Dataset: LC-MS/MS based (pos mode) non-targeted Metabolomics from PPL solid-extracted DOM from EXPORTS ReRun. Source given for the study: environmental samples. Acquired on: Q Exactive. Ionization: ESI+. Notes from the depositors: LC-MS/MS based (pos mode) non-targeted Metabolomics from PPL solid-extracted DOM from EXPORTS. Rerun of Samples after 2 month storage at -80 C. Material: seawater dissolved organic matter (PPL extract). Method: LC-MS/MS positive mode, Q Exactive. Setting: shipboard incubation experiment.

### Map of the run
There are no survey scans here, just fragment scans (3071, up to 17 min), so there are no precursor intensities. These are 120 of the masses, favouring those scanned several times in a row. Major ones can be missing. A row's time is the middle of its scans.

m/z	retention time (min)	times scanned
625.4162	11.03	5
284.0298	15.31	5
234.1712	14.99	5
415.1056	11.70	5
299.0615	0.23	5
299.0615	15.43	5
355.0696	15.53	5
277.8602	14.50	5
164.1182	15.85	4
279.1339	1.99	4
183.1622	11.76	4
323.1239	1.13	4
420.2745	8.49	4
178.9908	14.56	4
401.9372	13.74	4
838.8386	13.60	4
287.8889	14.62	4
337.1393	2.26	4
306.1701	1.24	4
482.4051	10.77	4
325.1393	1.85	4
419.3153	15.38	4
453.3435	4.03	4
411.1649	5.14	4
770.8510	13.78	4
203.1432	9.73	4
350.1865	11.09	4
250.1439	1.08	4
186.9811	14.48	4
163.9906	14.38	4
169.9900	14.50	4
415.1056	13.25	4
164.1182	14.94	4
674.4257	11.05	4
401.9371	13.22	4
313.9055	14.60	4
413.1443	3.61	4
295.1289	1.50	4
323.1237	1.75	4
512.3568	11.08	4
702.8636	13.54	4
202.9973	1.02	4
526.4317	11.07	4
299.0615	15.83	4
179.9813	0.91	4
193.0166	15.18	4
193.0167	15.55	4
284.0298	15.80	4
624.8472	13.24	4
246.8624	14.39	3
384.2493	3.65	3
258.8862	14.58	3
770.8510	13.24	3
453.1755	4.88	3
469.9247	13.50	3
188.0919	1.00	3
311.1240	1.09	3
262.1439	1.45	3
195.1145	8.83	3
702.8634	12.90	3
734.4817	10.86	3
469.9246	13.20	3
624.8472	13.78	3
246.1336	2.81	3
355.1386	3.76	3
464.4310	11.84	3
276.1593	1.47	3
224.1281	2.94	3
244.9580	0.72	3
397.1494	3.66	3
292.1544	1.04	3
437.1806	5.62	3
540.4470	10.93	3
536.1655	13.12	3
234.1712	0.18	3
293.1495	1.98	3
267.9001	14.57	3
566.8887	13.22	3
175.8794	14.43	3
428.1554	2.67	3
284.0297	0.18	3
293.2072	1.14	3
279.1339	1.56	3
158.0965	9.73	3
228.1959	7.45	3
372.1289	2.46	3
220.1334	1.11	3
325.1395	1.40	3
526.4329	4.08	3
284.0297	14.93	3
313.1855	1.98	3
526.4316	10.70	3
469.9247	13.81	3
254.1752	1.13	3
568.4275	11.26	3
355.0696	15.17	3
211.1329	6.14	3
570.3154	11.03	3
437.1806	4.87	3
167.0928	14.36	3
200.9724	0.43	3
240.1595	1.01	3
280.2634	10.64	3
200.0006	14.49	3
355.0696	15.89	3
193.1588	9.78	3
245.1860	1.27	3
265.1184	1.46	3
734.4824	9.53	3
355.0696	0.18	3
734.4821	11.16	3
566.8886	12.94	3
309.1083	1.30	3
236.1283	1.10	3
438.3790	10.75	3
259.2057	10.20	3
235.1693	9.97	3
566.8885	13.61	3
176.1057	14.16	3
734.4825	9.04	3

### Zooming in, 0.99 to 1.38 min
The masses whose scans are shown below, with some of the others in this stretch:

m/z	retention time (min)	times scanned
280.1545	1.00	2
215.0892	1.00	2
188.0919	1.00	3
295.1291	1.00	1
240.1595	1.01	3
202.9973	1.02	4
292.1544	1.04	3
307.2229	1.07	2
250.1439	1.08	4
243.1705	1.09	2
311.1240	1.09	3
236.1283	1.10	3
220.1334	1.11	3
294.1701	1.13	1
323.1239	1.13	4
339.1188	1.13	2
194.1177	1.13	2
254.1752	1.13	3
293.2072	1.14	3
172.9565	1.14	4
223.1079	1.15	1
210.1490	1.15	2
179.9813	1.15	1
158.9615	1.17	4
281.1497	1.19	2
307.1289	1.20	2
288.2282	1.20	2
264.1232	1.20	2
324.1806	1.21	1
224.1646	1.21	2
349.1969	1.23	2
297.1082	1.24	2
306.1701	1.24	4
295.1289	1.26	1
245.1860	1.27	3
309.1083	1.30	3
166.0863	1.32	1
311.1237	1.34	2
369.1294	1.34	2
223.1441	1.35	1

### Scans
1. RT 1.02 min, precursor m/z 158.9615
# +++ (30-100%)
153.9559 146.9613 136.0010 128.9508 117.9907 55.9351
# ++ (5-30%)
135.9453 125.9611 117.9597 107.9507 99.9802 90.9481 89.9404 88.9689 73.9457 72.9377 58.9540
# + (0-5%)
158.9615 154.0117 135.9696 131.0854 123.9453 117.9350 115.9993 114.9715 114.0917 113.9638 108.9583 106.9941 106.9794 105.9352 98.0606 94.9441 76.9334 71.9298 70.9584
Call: Reads as salt cluster ion.

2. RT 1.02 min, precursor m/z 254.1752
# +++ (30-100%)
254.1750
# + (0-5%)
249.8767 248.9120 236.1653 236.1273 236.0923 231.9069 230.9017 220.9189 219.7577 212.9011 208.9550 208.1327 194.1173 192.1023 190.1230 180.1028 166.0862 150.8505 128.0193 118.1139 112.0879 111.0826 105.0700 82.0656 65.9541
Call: Best ion formula, uncertain: C14H24NO3+. A better scan would help confirm this.

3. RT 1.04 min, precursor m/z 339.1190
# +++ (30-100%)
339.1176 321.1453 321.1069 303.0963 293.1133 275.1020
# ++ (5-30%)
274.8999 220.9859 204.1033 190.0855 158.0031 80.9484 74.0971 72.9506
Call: Best ion formula, uncertain: C15H19N2O7+. A better scan would help confirm this.

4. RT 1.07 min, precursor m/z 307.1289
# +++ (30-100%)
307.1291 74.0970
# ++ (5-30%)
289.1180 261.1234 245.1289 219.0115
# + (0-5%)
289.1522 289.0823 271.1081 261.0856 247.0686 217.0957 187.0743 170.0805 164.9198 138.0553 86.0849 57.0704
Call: Best ion formula, uncertain: C15H19N2O5+. A better scan would help confirm this.
Peaks:
57.0704 = C4H9+
74.0970 = C4H12N+
138.0553 = C7H8NO2+
245.1289 = C14H17N2O2+ (loss of CH2O3)
261.1234 = C14H17N2O3+ (loss of CH2O2)
271.1081 = C15H15N2O3+ (loss of 2 H2O)
307.1291 = C15H19N2O5+ (precursor)

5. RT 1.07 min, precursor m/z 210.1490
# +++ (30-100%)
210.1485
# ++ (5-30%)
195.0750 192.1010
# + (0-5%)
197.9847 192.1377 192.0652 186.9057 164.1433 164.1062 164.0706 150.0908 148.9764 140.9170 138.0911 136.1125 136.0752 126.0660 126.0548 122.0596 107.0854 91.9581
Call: Best ion formula, uncertain: C12H20NO2+.

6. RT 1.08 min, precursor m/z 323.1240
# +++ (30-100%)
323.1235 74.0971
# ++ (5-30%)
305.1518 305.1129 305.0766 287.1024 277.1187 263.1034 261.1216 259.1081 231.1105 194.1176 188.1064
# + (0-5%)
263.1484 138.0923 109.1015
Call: Composition C15H19N2O6+; not identified further.

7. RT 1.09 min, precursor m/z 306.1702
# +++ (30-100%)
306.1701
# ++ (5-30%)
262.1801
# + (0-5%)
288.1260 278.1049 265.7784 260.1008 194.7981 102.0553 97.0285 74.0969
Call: Best ion formula, uncertain: C17H24NO4+.
Peaks:
74.0969 = C4H12N+
97.0285 = C5H5O2+
102.0553 = C4H8NO2+
262.1801 = C16H24NO2+ (loss of CO2)
306.1701 = C17H24NO4+ (precursor)
Candidates for C17H23NO4 [M+H]+, with the chance of each:
benzyl 4-(2-ethoxy-2-oxoethyl)piperidine-1-carboxylate, CCOC(=O)CC1CCN(C(=O)OCc2ccccc2)CC1 0.10
3-cyclohexyl-2-(phenylmethoxycarbonylamino)propanoic acid, O=C(NC(CC1CCCCC1)C(=O)O)OCc1ccccc1 0.03
none of these 0.87

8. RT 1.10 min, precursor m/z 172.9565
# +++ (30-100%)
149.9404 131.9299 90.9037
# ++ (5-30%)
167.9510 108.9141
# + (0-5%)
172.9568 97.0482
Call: Reads as inorganic or metal-containing ion.

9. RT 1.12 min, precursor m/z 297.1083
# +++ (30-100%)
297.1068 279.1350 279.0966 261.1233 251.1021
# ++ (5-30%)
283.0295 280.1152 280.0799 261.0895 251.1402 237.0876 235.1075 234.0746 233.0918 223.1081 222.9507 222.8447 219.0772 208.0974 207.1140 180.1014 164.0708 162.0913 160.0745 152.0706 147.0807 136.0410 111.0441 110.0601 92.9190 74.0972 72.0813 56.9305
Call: Composition C13H17N2O6+; not identified further. A better scan would help confirm this.

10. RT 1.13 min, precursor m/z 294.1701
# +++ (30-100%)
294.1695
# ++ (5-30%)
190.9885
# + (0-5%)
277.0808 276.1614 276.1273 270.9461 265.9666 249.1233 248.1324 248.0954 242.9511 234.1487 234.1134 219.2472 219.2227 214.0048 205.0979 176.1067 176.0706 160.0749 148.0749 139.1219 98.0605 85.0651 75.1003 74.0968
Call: Best ion formula, uncertain: C16H24NO4+.

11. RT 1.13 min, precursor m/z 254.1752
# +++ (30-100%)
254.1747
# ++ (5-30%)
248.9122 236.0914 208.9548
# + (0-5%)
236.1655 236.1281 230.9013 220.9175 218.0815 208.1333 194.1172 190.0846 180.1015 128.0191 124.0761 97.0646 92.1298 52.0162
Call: Best ion formula, uncertain: C14H24NO3+. A better scan would help confirm this.

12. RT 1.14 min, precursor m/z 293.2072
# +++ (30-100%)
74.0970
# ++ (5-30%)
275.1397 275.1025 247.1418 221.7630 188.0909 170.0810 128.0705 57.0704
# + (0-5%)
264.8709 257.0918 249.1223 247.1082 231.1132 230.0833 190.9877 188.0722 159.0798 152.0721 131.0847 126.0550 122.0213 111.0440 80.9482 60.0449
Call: Best ion formula, uncertain: C13H29N2O5+. Another ion of the same compound would help confirm this.
Peaks:
57.0704 = C4H9+
74.0970 = C4H12N+
128.0705 = C6H10NO2+

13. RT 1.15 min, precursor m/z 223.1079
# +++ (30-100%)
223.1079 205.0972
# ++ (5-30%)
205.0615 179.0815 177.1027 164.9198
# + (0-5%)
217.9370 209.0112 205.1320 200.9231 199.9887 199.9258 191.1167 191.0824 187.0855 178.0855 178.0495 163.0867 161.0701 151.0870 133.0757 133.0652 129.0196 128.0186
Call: Composition C11H15N2O3+; not identified further.
Peaks:
133.0652 = C9H9O+ (loss of C2H6N2O2)
133.0757 = C8H9N2+ (loss of C3H6O3)
151.0870 = C8H11N2O+ (loss of C3H4O2)
163.0867 = C9H11N2O+ (loss of C2H4O2)
177.1027 = C10H13N2O+ (loss of CH2O2)
178.0495 = C9H8NO3+ (loss of C2H7N)
179.0815 = C9H11N2O2+ (loss of C2H4O)
191.0824 = C10H11N2O2+ (loss of CH4O)
205.0972 = C11H13N2O2+ (loss of H2O)
223.1079 = C11H15N2O3+ (precursor)

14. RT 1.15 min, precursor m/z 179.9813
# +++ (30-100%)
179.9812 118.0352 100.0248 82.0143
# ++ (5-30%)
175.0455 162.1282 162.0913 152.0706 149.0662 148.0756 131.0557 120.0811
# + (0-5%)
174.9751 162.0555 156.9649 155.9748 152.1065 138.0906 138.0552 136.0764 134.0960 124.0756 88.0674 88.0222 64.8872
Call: Mass differences fit SO3 to 100.0248. No formula scored well. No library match.

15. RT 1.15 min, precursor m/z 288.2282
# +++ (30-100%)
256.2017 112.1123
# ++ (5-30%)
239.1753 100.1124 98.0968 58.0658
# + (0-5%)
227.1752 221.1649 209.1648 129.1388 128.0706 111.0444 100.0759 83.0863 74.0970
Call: Best ion formula, uncertain: C14H30N3O3+.
Peaks:
58.0658 = C3H8N+
98.0968 = C6H12N+
100.1124 = C6H14N+
112.1123 = C7H14N+
128.0706 = C6H10NO2+
239.1753 = C13H23N2O2+
256.2017 = C13H26N3O2+ (loss of CH4O)

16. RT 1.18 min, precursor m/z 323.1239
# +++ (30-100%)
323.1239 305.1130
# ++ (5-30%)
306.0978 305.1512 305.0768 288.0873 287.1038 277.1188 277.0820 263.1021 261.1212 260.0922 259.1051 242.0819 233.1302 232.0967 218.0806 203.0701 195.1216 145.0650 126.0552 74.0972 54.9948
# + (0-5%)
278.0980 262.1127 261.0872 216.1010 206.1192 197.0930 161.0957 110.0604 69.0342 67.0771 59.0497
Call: Best ion formula, uncertain: C15H19N2O6+.
Peaks:
59.0497 = C3H7O+
69.0342 = C4H5O+
74.0972 = C4H12N+
110.0604 = C6H8NO+
126.0552 = C6H8NO2+
145.0650 = C10H9O+
161.0957 = C11H13O+
197.0930 = C9H13N2O3+
203.0701 = C12H11O3+
232.0967 = C13H14NO3+ (loss of C2H5NO3)
242.0819 = C14H12NO3+
259.1051 = C11H17NO6+•
260.0922 = C14H14NO4+ (loss of CH5NO2)
261.0872 = C13H13N2O4+ (loss of C2H6O2)
277.0820 = C13H13N2O5+ (loss of C2H6O)
277.1188 = C14H17N2O4+ (loss of CH2O2)
287.1038 = C15H15N2O4+ (loss of 2 H2O)
288.0873 = C15H14NO5+ (loss of H2O + NH3)
305.1130 = C15H17N2O5+ (loss of H2O)
306.0978 = C15H16NO6+ (loss of NH3)
323.1239 = C15H19N2O6+ (precursor)

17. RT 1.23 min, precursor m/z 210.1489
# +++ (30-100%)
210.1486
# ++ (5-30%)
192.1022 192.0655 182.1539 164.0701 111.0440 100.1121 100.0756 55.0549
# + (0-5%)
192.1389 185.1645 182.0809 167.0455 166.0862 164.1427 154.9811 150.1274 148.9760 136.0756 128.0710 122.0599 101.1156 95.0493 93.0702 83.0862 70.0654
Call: Composition C12H20NO2+; not identified further.
Peaks:
55.0549 = C4H7+
70.0654 = C4H8N+
83.0862 = C6H11+
93.0702 = C7H9+
95.0493 = C6H7O+
100.0756 = C5H10NO+
100.1121 = C6H14N+
111.0440 = C6H7O2+ (loss of C6H13N)
122.0599 = C7H8NO+ (loss of C5H12O)
128.0710 = C6H10NO2+ (loss of C6H10)
136.0756 = C8H10NO+ (loss of C4H10O)
150.1274 = C10H16N+ (loss of C2H4O2)
166.0862 = C9H12NO2+ (loss of C3H8)
182.1539 = C11H20NO+ (loss of CO)
192.1389 = C12H18NO+ (loss of H2O)
210.1486 = C12H20NO2+ (precursor)

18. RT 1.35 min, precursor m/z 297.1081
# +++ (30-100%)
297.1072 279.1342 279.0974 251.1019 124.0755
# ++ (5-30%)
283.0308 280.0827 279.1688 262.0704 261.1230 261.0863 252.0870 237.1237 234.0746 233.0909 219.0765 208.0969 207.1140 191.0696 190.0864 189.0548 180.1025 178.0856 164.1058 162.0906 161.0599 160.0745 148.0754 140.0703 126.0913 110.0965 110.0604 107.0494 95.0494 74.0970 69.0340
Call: Composition C13H17N2O6+; not identified further.
Peaks:
69.0340 = C4H5O+
74.0970 = C4H12N+
95.0494 = C6H7O+
107.0494 = C7H7O+
110.0604 = C6H8NO+
110.0965 = C7H12N+
124.0755 = C7H10NO+
126.0913 = C7H12NO+
140.0703 = C7H10NO2+
148.0754 = C9H10NO+
161.0599 = C10H9O2+
180.1025 = C10H14NO2+
189.0548 = C11H9O3+
190.0864 = C11H12NO2+
207.1140 = C11H15N2O2+ (loss of C2H2O4)
208.0969 = C11H14NO3+ (loss of C2H3NO3)
219.0765 = C11H11N2O3+ (loss of C2H6O3)
252.0870 = C12H14NO5+ (loss of CH3NO)
279.0974 = C13H15N2O5+ (loss of H2O)
280.0827 = C13H14NO6+ (loss of NH3)
297.1072 = C13H17N2O6+ (precursor)
Candidates for C13H16N2O6 [M+H]+, with the chance of each:
Cc1ncc(CO)c(C=NC(CCC(=O)O)C(=O)O)c1O 0.20
none of these 0.80

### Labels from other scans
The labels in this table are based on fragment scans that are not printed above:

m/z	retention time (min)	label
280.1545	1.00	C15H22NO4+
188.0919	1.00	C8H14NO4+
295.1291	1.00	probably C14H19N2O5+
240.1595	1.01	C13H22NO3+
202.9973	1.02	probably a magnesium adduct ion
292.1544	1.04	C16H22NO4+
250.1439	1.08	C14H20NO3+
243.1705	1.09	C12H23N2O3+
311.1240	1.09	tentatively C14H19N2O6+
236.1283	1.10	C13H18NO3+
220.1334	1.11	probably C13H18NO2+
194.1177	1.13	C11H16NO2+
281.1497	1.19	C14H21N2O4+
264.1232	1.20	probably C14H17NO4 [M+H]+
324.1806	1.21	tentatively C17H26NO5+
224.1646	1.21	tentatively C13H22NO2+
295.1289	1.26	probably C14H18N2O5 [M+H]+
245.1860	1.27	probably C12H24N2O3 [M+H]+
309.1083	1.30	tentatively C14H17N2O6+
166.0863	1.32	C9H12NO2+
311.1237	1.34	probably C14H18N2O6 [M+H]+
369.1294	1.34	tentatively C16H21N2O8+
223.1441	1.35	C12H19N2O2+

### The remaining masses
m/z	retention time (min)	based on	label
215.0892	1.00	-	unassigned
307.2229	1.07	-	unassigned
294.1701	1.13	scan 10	tentatively C16H24NO4+
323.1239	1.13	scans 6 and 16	probably C15H19N2O6+
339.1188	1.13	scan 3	tentatively C15H19N2O7+
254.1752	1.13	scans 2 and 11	tentatively C14H24NO3+
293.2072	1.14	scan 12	tentatively C13H29N2O5+
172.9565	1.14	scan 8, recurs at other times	probably an inorganic or metal-containing ion (perhaps background, or a peak's tail)
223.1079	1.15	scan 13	C11H15N2O3+
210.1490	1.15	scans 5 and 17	tentatively C12H20NO2+
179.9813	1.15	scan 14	unassigned
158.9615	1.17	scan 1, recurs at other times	probably a salt cluster ion (perhaps background, or a peak's tail)
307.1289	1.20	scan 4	tentatively C15H19N2O5+
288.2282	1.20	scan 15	tentatively C14H30N3O3+
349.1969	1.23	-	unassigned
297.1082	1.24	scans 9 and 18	probably C13H17N2O6+
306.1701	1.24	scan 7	tentatively C17H24NO4+